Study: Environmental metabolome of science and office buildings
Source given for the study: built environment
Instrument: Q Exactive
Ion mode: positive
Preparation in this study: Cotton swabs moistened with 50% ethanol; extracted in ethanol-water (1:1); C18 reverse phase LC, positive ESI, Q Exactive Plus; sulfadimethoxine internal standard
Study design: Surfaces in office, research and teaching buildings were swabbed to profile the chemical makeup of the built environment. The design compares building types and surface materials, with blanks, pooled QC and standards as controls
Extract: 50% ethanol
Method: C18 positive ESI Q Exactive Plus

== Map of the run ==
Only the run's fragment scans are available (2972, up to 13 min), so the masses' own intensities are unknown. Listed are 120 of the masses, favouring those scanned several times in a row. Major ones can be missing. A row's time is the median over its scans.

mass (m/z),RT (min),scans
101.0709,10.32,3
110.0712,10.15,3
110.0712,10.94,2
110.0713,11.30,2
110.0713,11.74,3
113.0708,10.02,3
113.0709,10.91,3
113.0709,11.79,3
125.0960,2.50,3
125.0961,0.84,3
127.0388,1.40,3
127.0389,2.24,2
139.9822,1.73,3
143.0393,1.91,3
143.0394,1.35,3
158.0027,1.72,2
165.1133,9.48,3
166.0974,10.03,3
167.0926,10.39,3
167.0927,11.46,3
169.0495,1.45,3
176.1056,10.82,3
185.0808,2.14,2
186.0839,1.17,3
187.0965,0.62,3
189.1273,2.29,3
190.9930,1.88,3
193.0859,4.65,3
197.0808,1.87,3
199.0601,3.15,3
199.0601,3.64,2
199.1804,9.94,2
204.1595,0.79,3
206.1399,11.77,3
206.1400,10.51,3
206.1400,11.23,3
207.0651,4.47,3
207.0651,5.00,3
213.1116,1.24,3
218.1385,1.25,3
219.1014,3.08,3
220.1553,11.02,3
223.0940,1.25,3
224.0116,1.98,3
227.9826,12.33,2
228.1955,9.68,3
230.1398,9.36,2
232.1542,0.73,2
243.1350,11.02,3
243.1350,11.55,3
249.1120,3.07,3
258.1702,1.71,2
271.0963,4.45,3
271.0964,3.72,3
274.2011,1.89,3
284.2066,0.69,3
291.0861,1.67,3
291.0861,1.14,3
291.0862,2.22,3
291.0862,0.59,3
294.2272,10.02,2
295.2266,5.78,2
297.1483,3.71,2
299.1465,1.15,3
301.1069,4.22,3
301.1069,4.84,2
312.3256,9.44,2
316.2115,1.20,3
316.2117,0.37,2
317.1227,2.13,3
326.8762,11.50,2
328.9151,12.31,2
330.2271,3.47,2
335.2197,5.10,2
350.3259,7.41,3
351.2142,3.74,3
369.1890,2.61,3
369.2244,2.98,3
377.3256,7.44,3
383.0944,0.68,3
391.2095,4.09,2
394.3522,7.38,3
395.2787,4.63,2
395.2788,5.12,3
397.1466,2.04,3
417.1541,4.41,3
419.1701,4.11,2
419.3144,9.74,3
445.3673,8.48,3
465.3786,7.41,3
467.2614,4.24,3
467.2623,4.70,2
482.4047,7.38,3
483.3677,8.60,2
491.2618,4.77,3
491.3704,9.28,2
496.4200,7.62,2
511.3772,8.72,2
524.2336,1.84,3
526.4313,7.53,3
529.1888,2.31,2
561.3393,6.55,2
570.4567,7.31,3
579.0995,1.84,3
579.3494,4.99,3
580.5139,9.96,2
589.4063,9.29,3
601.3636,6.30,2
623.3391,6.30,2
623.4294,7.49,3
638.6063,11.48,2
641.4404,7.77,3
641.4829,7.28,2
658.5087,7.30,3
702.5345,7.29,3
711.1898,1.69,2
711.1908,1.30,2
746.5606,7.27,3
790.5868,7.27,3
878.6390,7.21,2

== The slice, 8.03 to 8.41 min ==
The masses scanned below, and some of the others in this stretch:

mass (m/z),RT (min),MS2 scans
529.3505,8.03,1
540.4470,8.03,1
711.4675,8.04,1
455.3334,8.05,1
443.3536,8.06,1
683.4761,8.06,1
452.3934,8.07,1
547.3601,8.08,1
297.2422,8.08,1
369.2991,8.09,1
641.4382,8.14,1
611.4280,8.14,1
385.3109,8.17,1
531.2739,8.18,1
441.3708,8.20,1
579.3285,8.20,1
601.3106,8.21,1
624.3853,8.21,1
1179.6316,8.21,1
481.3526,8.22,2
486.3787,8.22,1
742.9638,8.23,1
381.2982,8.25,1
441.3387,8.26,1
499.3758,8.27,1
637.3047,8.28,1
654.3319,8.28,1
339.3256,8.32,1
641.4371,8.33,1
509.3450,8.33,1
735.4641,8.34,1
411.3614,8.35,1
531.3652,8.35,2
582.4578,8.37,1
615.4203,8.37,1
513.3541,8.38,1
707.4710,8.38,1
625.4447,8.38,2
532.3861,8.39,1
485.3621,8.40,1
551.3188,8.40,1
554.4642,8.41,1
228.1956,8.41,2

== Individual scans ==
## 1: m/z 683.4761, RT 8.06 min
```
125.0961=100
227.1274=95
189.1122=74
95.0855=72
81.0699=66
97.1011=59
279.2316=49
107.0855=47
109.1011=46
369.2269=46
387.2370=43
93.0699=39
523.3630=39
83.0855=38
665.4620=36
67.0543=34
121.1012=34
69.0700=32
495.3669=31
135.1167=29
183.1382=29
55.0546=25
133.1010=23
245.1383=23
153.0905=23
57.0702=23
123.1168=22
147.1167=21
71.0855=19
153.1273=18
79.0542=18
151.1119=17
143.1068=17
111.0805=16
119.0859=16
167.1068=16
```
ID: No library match. Tentative formulas, best first: C37H68N2O7P+ 0.62. Top candidate: [M+H]+ of C37H67N2O7P. Under C37H68N2O7P+: assigned ions: 279.2316 C18H31O2+, 227.1274 C12H19O4+, 189.1122 C9H17O4+, 183.1382 C11H19O2+, 167.1068 C10H15O2+, 153.1273 C10H17O+, 153.0905 C9H13O2+, 151.1119 C10H15O+, 147.1167 C11H15+, 143.1068 C8H15O2+, 135.1167 C10H15+, 133.1010 C10H13+, 123.1168 C9H15+, 119.0859 C9H11+, 111.0805 C7H11O+, 109.1011 C8H13+, 107.0855 C8H11+, 97.1011 C7H13+, 95.0855 C7H11+, 93.0699 C7H9+, 83.0855 C6H11+, 81.0699 C6H9+, 79.0542 C6H7+, 71.0855 C5H11+, 69.0700 C5H9+, 67.0543 C5H7+, 57.0702 C4H9+, 55.0546 C4H7+.

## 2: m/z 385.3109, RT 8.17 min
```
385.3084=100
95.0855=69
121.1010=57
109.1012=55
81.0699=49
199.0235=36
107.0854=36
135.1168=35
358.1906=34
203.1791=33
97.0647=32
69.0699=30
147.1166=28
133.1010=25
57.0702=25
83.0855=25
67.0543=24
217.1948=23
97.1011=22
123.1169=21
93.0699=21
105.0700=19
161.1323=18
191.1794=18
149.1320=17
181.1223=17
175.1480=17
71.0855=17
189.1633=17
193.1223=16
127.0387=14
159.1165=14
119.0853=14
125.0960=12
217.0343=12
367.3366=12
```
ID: The ion is C26H41O2+. Confidence 1.00. Likely class: Steroids and steroid derivatives.
Fragment ions:
  57.0702: C4H9+
  67.0543: C5H7+
  69.0699: C5H9+
  71.0855: C5H11+
  81.0699: C6H9+
  83.0855: C6H11+
  93.0699: C7H9+
  95.0855: C7H11+
  97.0647: C6H9O+
  97.1011: C7H13+
  105.0700: C8H9+
  107.0854: C8H11+
  109.1012: C8H13+
  119.0853: C9H11+
  123.1169: C9H15+
  133.1010: C10H13+
  135.1168: C10H15+
  147.1166: C11H15+
  149.1320: C11H17+
  159.1165: C12H15+
  161.1323: C12H17+
  175.1480: C13H19+
  181.1223: C11H17O2+
  189.1633: C14H21+
  191.1794: C14H23+
  193.1223: C12H17O2+
  203.1791: C15H23+
  217.1948: C16H25+
  385.3084: C26H41O2+ precursor

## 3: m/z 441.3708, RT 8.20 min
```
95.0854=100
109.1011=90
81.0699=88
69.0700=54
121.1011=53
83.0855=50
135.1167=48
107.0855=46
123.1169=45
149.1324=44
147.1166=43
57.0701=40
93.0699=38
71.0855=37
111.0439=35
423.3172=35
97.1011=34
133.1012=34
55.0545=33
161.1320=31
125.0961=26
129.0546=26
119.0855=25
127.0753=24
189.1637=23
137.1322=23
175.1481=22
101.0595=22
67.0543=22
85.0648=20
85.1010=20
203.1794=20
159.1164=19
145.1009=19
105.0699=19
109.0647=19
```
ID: The ion is C30H49O2+. Confidence 1.00. Likely class: Prenol lipids.
Fragment ions:
  55.0545: C4H7+
  57.0701: C4H9+
  67.0543: C5H7+
  69.0700: C5H9+
  71.0855: C5H11+
  81.0699: C6H9+
  83.0855: C6H11+
  85.0648: C5H9O+
  85.1010: C6H13+
  93.0699: C7H9+
  95.0854: C7H11+
  97.1011: C7H13+
  101.0595: C5H9O2+
  105.0699: C8H9+
  107.0855: C8H11+
  109.0647: C7H9O+
  109.1011: C8H13+
  111.0439: C6H7O2+
  119.0855: C9H11+
  123.1169: C9H15+
  127.0753: C7H11O2+
  133.1012: C10H13+
  135.1167: C10H15+
  137.1322: C10H17+
  145.1009: C11H13+
  147.1166: C11H15+
  149.1324: C11H17+
  159.1164: C12H15+
  161.1320: C12H17+
  175.1481: C13H19+
  189.1637: C14H21+
  203.1794: C15H23+

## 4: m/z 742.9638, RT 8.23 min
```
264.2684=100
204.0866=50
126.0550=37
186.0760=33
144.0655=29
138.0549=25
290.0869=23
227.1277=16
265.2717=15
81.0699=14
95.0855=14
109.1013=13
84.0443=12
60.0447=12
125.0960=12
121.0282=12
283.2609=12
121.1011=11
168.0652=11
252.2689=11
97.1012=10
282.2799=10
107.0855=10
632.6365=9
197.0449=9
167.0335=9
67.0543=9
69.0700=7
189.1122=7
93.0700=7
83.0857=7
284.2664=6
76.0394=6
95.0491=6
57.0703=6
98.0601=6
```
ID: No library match. No formula scored well. By mass alone: 168.0652 C8H10NO3+, 144.0655 C6H10NO3+, 138.0549 C7H8NO2+, 126.0550 C6H8NO2+, 109.1013 C8H13+, 107.0855 C8H11+, 98.0601 C5H8NO+, 97.1012 C7H13+, 95.0855 C7H11+, 95.0491 C6H7O+, 93.0700 C7H9+, 84.0443 C4H6NO+, 83.0857 C6H11+, 81.0699 C6H9+, 76.0394 C2H6NO2+, 69.0700 C5H9+, 67.0543 C5H7+, 60.0447 C2H6NO+, 57.0703 C4H9+.

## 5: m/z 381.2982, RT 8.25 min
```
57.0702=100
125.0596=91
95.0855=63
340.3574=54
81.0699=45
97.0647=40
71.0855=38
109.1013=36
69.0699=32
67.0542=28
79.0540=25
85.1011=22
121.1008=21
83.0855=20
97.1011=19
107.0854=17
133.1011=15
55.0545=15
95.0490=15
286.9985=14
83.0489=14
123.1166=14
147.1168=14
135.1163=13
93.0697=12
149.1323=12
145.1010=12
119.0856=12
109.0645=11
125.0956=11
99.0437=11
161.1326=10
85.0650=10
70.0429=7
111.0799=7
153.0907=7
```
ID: Formula only (level 4): ion C23H41O4+; adduct uncertain.
Fragment ions:
  55.0545: C4H7+
  57.0702: C4H9+
  67.0542: C5H7+
  69.0699: C5H9+
  71.0855: C5H11+
  79.0540: C6H7+
  81.0699: C6H9+
  83.0489: C5H7O+
  83.0855: C6H11+
  85.0650: C5H9O+
  85.1011: C6H13+
  93.0697: C7H9+
  95.0490: C6H7O+
  95.0855: C7H11+
  97.0647: C6H9O+
  97.1011: C7H13+
  99.0437: C5H7O2+
  107.0854: C8H11+
  109.0645: C7H9O+
  109.1013: C8H13+
  111.0799: C7H11O+
  119.0856: C9H11+
  123.1166: C9H15+
  125.0596: C7H9O2+
  133.1011: C10H13+
  135.1163: C10H15+
  145.1010: C11H13+
  147.1168: C11H15+
  149.1323: C11H17+
  153.0907: C9H13O2+
  161.1326: C12H17+

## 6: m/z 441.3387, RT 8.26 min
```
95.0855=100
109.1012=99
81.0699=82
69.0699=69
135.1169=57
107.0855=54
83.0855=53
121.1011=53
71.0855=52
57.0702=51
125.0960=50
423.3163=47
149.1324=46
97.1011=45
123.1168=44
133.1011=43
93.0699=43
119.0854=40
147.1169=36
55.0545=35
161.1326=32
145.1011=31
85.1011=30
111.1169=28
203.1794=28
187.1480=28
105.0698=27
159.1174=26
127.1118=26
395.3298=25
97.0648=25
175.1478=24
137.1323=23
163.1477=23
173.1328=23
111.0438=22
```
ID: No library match. Tentative formulas, best first: C26H49O3S+ 0.41. By mass alone: 173.1328 C13H17+, 163.1477 C12H19+, 161.1326 C12H17+, 149.1324 C11H17+, 147.1169 C11H15+, 145.1011 C11H13+, 137.1323 C10H17+, 135.1169 C10H15+, 133.1011 C10H13+, 127.1118 C8H15O+, 123.1168 C9H15+, 119.0854 C9H11+, 111.1169 C8H15+, 111.0438 C6H7O2+, 109.1012 C8H13+, 107.0855 C8H11+, 105.0698 C8H9+, 97.1011 C7H13+, 97.0648 C6H9O+, 95.0855 C7H11+, 93.0699 C7H9+, 85.1011 C6H13+, 83.0855 C6H11+, 81.0699 C6H9+, 71.0855 C5H11+, 69.0699 C5H9+, 57.0702 C4H9+, 55.0545 C4H7+.

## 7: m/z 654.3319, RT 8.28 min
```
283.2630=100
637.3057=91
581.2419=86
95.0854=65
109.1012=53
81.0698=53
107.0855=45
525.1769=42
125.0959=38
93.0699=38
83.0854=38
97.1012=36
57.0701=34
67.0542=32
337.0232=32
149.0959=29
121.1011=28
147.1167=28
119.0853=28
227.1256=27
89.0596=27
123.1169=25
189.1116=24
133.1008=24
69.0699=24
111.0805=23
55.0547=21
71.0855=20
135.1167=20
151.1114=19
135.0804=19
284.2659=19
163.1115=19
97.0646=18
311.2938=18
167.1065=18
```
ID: [M+NH4]+ of C33H50O8P2; best candidate, uncertain: CC(C)(C)c1ccc(OP2(=O)OCC3(CO2)COP(=O)(Oc2ccc(C(C)(C)C)cc2C(C)(C)C)OC3)c(C(C)(C)C)c1. A better scan would help confirm this. Confidence 0.60.
Fragment ions:
  55.0547: C4H7+
  57.0701: C4H9+
  67.0542: C5H7+
  69.0699: C5H9+
  71.0855: C5H11+
  81.0698: C6H9+
  83.0854: C6H11+
  93.0699: C7H9+
  95.0854: C7H11+
  97.0646: C6H9O+
  97.1012: C7H13+
  107.0855: C8H11+
  109.1012: C8H13+
  111.0805: C7H11O+
  119.0853: C9H11+
  123.1169: C9H15+
  133.1008: C10H13+
  135.0804: C9H11O+
  135.1167: C10H15+
  147.1167: C11H15+
  149.0959: C10H13O+
  151.1114: C10H15O+
  163.1115: C11H15O+
  167.1065: C10H15O2+
  189.1116: C9H17O4+
  283.2630: C18H35O2+
  311.2938: C20H39O2+
  337.0232: C11H15O8P2+
  581.2419: C29H43O8P2+ (C4H11N lost)
  637.3057: C33H51O8P2+ (NH3 lost)
Structure candidates for C33H50O8P2 [M+NH4]+, most likely first:
  CC(C)(C)c1ccc(OP2(=O)OCC3(CO2)COP(=O)(Oc2ccc(C(C)(C)C)cc2C(C)(C)C)OC3)c(C(C)(C)C)c1 0.60
  none of these 0.40

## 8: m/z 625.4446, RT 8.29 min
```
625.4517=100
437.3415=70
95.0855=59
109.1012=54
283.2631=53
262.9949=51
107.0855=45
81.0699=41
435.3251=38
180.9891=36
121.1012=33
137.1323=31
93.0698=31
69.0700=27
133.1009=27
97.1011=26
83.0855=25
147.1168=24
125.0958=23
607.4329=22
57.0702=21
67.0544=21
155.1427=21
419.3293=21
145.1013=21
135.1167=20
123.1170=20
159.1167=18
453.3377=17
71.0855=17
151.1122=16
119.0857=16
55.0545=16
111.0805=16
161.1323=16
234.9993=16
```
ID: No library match. Tentative formulas, best first: C37H62NaO6+ 0.09. Precursor loses H2O to 607.4329. By mass alone: 161.1323 C12H17+, 159.1167 C12H15+, 155.1427 C10H19O+, 151.1122 C10H15O+, 147.1168 C11H15+, 145.1013 C11H13+, 137.1323 C10H17+, 135.1167 C10H15+, 133.1009 C10H13+, 123.1170 C9H15+, 119.0857 C9H11+, 111.0805 C7H11O+, 109.1012 C8H13+, 107.0855 C8H11+, 97.1011 C7H13+, 95.0855 C7H11+, 93.0698 C7H9+, 83.0855 C6H11+, 81.0699 C6H9+, 71.0855 C5H11+, 69.0700 C5H9+, 67.0544 C5H7+, 57.0702 C4H9+, 55.0545 C4H7+.

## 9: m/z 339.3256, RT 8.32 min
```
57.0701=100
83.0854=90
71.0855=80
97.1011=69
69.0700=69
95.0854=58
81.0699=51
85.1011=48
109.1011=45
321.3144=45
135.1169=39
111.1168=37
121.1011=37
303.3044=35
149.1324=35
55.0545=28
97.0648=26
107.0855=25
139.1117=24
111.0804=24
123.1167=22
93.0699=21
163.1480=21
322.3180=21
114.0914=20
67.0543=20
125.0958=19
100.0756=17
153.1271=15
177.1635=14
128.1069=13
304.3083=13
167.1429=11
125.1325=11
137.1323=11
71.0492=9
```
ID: Likely formula C22H44O3 ([M+H-H2O]+, ion C22H43O2+). Confidence 0.83. Likely class: Fatty Acyls.
Fragment ions:
  55.0545: C4H7+
  57.0701: C4H9+
  67.0543: C5H7+
  69.0700: C5H9+
  71.0492: C4H7O+
  71.0855: C5H11+
  81.0699: C6H9+
  83.0854: C6H11+
  85.1011: C6H13+
  93.0699: C7H9+
  95.0854: C7H11+
  97.0648: C6H9O+
  97.1011: C7H13+
  107.0855: C8H11+
  109.1011: C8H13+
  111.0804: C7H11O+
  111.1168: C8H15+
  123.1167: C9H15+
  125.1325: C9H17+
  135.1169: C10H15+
  137.1323: C10H17+
  139.1117: C9H15O+
  149.1324: C11H17+
  153.1271: C10H17O+
  163.1480: C12H19+
  167.1429: C11H19O+
  177.1635: C13H21+
  303.3044: C22H39+ (2 H2O lost)
  321.3144: C22H41O+ (H2O lost)

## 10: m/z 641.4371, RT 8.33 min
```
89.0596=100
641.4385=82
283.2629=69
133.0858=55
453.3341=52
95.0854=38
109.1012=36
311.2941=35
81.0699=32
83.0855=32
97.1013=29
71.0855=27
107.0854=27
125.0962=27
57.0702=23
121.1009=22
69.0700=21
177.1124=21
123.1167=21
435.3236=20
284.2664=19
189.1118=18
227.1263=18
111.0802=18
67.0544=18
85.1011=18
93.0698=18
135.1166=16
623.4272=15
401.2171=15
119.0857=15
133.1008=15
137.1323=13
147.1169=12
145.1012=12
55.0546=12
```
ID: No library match. Tentative formulas, best first: C32H66O10P+ 0.44. Precursor loses H2O to 623.4272. By mass alone: 147.1169 C11H15+, 145.1012 C11H13+, 137.1323 C10H17+, 135.1166 C10H15+, 133.1008 C10H13+, 133.0858 C6H13O3+, 123.1167 C9H15+, 119.0857 C9H11+, 111.0802 C7H11O+, 109.1012 C8H13+, 107.0854 C8H11+, 97.1013 C7H13+, 95.0854 C7H11+, 93.0698 C7H9+, 89.0596 C4H9O2+, 85.1011 C6H13+, 83.0855 C6H11+, 81.0699 C6H9+, 71.0855 C5H11+, 69.0700 C5H9+, 67.0544 C5H7+, 57.0702 C4H9+, 55.0546 C4H7+. Possible markers: 133.0858 (polyethylene glycol unit), 89.0596 (polyethylene glycol unit).

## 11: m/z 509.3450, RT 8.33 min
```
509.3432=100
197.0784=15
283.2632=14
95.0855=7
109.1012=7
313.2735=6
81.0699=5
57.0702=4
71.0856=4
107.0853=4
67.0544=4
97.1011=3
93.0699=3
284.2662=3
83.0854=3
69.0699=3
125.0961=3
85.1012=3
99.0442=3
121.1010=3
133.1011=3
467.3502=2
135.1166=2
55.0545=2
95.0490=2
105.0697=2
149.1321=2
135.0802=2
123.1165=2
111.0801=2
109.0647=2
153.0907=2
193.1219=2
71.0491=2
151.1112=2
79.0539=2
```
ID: Likely formula C27H50O7 ([M+Na]+, ion C27H50NaO7+). Confidence 0.89.
Fragment ions:
  55.0545: C4H7+
  57.0702: C4H9+
  67.0544: C5H7+
  69.0699: C5H9+
  71.0491: C4H7O+
  71.0856: C5H11+
  79.0539: C6H7+
  81.0699: C6H9+
  83.0854: C6H11+
  85.1012: C6H13+
  93.0699: C7H9+
  95.0490: C6H7O+
  95.0855: C7H11+
  97.1011: C7H13+
  99.0442: C5H7O2+
  105.0697: C8H9+
  107.0853: C8H11+
  109.0647: C7H9O+
  109.1012: C8H13+
  111.0801: C7H11O+
  123.1165: C9H15+
  133.1011: C10H13+
  135.0802: C9H11O+
  135.1166: C10H15+
  149.1321: C11H17+
  151.1112: C10H15O+
  153.0907: C9H13O2+
  193.1219: C12H17O2+
  197.0784: C8H14NaO4+
  283.2632: C18H35O2+
  313.2735: C19H37O3+
  509.3432: C27H50NaO7+ precursor

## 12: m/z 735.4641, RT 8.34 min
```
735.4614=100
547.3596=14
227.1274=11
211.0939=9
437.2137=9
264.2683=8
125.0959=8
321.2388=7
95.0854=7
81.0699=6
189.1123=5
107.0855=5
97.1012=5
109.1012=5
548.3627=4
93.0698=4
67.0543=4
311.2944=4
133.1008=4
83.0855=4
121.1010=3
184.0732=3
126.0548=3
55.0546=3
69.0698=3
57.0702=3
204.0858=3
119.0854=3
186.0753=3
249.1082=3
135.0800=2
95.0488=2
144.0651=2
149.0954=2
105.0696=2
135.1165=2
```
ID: Best ion formula, uncertain: C39H68NaO11+.
Fragment ions:
  55.0546: C4H7+
  57.0702: C4H9+
  67.0543: C5H7+
  69.0698: C5H9+
  81.0699: C6H9+
  83.0855: C6H11+
  93.0698: C7H9+
  95.0488: C6H7O+
  95.0854: C7H11+
  97.1012: C7H13+
  105.0696: C8H9+
  107.0855: C8H11+
  109.1012: C8H13+
  119.0854: C9H11+
  133.1008: C10H13+
  135.0800: C9H11O+
  135.1165: C10H15+
  149.0954: C10H13O+
  189.1123: C9H17O4+
  211.0939: C9H16NaO4+
  227.1274: C12H19O4+
  311.2944: C20H39O2+
  321.2388: C18H34NaO3+
  437.2137: C21H34NaO8+
  547.3596: C30H52NaO7+
  735.4614: C39H68NaO11+ precursor

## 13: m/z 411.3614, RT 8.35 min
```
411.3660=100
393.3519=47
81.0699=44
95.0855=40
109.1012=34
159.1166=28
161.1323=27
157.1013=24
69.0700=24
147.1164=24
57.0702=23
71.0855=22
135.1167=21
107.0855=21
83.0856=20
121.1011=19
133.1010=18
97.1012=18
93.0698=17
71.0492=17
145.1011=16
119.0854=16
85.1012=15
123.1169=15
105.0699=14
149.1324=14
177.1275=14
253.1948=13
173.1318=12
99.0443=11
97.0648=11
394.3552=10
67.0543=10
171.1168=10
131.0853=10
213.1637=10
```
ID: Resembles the [M+H-H2O]+ spectrum of 7alpha-Hydroxycholesterol (CC(C)CCCC(C)C1CCC2C3C(O)C=C4CC(O)CCC4(C)C3CCC12C, m/z 385.3465); the precursor differs by +C2H2. 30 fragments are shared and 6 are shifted. Ion formula C29H47O+. Suggests C2H2 more (two carbons and a double bond). The formula is firmer than the structure.
Fragment ions:
  57.0702: C4H9+
  67.0543: C5H7+
  69.0700: C5H9+
  71.0855: C5H11+
  81.0699: C6H9+
  83.0856: C6H11+
  93.0698: C7H9+
  95.0855: C7H11+
  97.1012: C7H13+
  105.0699: C8H9+
  107.0855: C8H11+
  109.1012: C8H13+
  119.0854: C9H11+
  123.1169: C9H15+
  131.0853: C10H11+
  133.1010: C10H13+
  135.1167: C10H15+
  145.1011: C11H13+
  147.1164: C11H15+
  149.1324: C11H17+
  157.1013: C12H13+
  159.1166: C12H15+
  161.1323: C12H17+
  171.1168: C13H15+
  173.1318: C13H17+
  177.1275: C12H17O+
  213.1637: C16H21+
  253.1948: C19H25+
  393.3519: C29H45+ (H2O lost)
  411.3660: C29H47O+ precursor

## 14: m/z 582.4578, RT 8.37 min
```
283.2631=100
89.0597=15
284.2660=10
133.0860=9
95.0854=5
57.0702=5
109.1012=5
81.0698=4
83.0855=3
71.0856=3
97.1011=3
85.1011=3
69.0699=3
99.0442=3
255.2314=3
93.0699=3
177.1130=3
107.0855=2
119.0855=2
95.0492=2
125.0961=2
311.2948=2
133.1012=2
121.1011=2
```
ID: [M+NH4]+ of C30H60O9; a weak lead is CCCCCCCCCCCCCCCC(=O)OCCOCCOCCOCCOCCOCCOCCO or something close to it. Confidence 0.70.
Fragment ions:
  57.0702: C4H9+
  81.0698: C6H9+
  89.0597: C4H9O2+
  95.0854: C7H11+
  109.1012: C8H13+
  133.0860: C6H13O3+
  283.2631: C18H35O2+

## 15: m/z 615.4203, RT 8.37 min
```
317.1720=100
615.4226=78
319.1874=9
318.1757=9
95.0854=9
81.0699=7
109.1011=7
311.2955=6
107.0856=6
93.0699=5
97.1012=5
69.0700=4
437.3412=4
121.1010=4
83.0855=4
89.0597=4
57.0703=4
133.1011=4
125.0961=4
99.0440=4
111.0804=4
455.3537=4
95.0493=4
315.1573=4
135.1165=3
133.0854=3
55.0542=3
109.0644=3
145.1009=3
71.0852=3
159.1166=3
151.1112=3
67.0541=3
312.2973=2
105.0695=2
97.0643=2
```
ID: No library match. No formula scored well. By mass alone: 109.1011 C8H13+, 107.0856 C8H11+, 95.0854 C7H11+, 81.0699 C6H9+.

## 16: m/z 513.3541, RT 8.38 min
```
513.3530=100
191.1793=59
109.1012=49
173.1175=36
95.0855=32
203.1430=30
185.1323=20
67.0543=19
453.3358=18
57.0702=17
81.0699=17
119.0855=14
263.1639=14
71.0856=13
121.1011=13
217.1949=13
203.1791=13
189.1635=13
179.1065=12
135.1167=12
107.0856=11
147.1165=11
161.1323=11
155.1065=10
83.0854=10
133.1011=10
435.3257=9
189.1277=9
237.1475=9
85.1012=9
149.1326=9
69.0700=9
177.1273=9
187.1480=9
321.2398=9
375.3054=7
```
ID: Best ion formula, uncertain: C30H50NaO5+. A better scan would help confirm this. Confidence 0.76.
Fragment ions:
  57.0702: C4H9+
  67.0543: C5H7+
  69.0700: C5H9+
  71.0856: C5H11+
  81.0699: C6H9+
  83.0854: C6H11+
  85.1012: C6H13+
  95.0855: C7H11+
  107.0856: C8H11+
  109.1012: C8H13+
  119.0855: C9H11+
  133.1011: C10H13+
  135.1167: C10H15+
  147.1165: C11H15+
  149.1326: C11H17+
  155.1065: C9H15O2+
  161.1323: C12H17+
  173.1175: C9H17O3+
  177.1273: C12H17O+
  179.1065: C11H15O2+
  185.1323: C14H17+
  187.1480: C14H19+
  189.1277: C13H17O+
  189.1635: C14H21+
  191.1793: C14H23+
  203.1430: C14H19O+
  203.1791: C15H23+
  217.1949: C16H25+
  237.1475: C14H21O3+
  263.1639: C16H23O3+
  321.2398: C18H34NaO3+
  375.3054: C28H39+
  435.3257: C30H43O2+
  453.3358: C30H45O3+
  513.3530: C30H50NaO5+ precursor

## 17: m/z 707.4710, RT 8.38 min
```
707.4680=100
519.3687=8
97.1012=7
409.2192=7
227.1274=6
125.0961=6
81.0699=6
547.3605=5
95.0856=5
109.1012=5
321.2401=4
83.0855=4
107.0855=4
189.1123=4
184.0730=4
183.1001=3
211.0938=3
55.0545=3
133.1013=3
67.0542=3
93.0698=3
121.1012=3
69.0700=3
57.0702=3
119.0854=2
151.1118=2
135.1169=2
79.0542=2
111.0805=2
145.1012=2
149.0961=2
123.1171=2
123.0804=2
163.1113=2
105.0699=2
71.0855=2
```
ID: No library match. No formula scored well. By mass alone: 163.1113 C11H15O+, 151.1118 C10H15O+, 149.0961 C10H13O+, 145.1012 C11H13+, 135.1169 C10H15+, 133.1013 C10H13+, 123.1171 C9H15+, 123.0804 C8H11O+, 119.0854 C9H11+, 111.0805 C7H11O+, 109.1012 C8H13+, 107.0855 C8H11+, 105.0699 C8H9+, 97.1012 C7H13+, 95.0856 C7H11+, 93.0698 C7H9+, 83.0855 C6H11+, 81.0699 C6H9+, 79.0542 C6H7+, 71.0855 C5H11+, 69.0700 C5H9+, 67.0542 C5H7+, 57.0702 C4H9+, 55.0545 C4H7+.

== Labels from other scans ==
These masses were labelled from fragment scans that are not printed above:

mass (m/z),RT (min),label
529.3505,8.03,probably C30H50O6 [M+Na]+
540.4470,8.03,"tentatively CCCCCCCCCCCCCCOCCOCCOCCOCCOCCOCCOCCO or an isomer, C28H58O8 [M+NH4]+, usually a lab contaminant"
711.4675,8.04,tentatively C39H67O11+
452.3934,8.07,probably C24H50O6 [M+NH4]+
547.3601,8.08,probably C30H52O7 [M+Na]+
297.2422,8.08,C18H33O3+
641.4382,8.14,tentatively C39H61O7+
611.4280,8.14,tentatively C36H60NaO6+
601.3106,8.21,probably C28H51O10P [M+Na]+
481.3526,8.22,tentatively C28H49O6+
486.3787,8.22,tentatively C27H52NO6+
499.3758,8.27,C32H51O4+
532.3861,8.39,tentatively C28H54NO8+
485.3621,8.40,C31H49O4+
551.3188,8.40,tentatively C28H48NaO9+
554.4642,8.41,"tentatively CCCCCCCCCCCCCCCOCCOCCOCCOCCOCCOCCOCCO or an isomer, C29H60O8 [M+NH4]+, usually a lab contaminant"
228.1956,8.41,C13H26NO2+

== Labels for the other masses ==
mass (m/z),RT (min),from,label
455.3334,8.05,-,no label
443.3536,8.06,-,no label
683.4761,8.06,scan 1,no label
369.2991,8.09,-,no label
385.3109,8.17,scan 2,C26H41O2+
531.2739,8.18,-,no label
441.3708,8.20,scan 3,C30H49O2+
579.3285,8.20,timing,probably [M+H]+ of the molecule that gives 601.3106 (C28H51O10P)
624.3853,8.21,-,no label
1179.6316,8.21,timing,probably [2M+Na]+ of the molecule that gives 601.3106 (C28H51O10P)
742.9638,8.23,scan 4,no label
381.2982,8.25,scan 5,C23H41O4+
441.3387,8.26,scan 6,no label
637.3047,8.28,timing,"probably [M+H]+ of the molecule that gives 654.3319 (C33H50O8P2), usually a lab contaminant"
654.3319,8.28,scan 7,"tentatively CC(C)(C)c1ccc(OP2(=O)OCC3(CO2)COP(=O)(Oc2ccc(C(C)(C)C)cc2C(C)(C)C)OC3)c(C(C)(C)C)c1, C33H50O8P2 [M+NH4]+, usually a lab contaminant"
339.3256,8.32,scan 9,probably C22H44O3 [M+H-H2O]+
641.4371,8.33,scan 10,no label
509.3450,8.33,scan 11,probably C27H50O7 [M+Na]+
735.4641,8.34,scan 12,tentatively C39H68NaO11+
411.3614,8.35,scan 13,C29H47O+
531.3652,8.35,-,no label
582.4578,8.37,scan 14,"tentatively CCCCCCCCCCCCCCCC(=O)OCCOCCOCCOCCOCCOCCOCCO or an isomer, C30H60O9 [M+NH4]+, usually a lab contaminant"
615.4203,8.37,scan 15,no label
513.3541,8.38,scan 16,tentatively C30H50NaO5+
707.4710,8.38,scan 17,no label
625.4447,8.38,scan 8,no label

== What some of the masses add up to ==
- At 8.21 min, 3 masses probably come from one molecule, C28H51O10P: 601.3106 [M+Na]+, 579.3285 [M+H]+ and 1179.6316 [2M+Na]+.
- At 8.28 min, 2 masses probably come from one molecule, tentatively CC(C)(C)c1ccc(OP2(=O)OCC3(CO2)COP(=O)(Oc2ccc(C(C)(C)C)cc2C(C)(C)C)OC3)c(C(C)(C)C)c1 (C33H50O8P2), usually a lab contaminant: 654.3319 [M+NH4]+ and 637.3047 [M+H]+.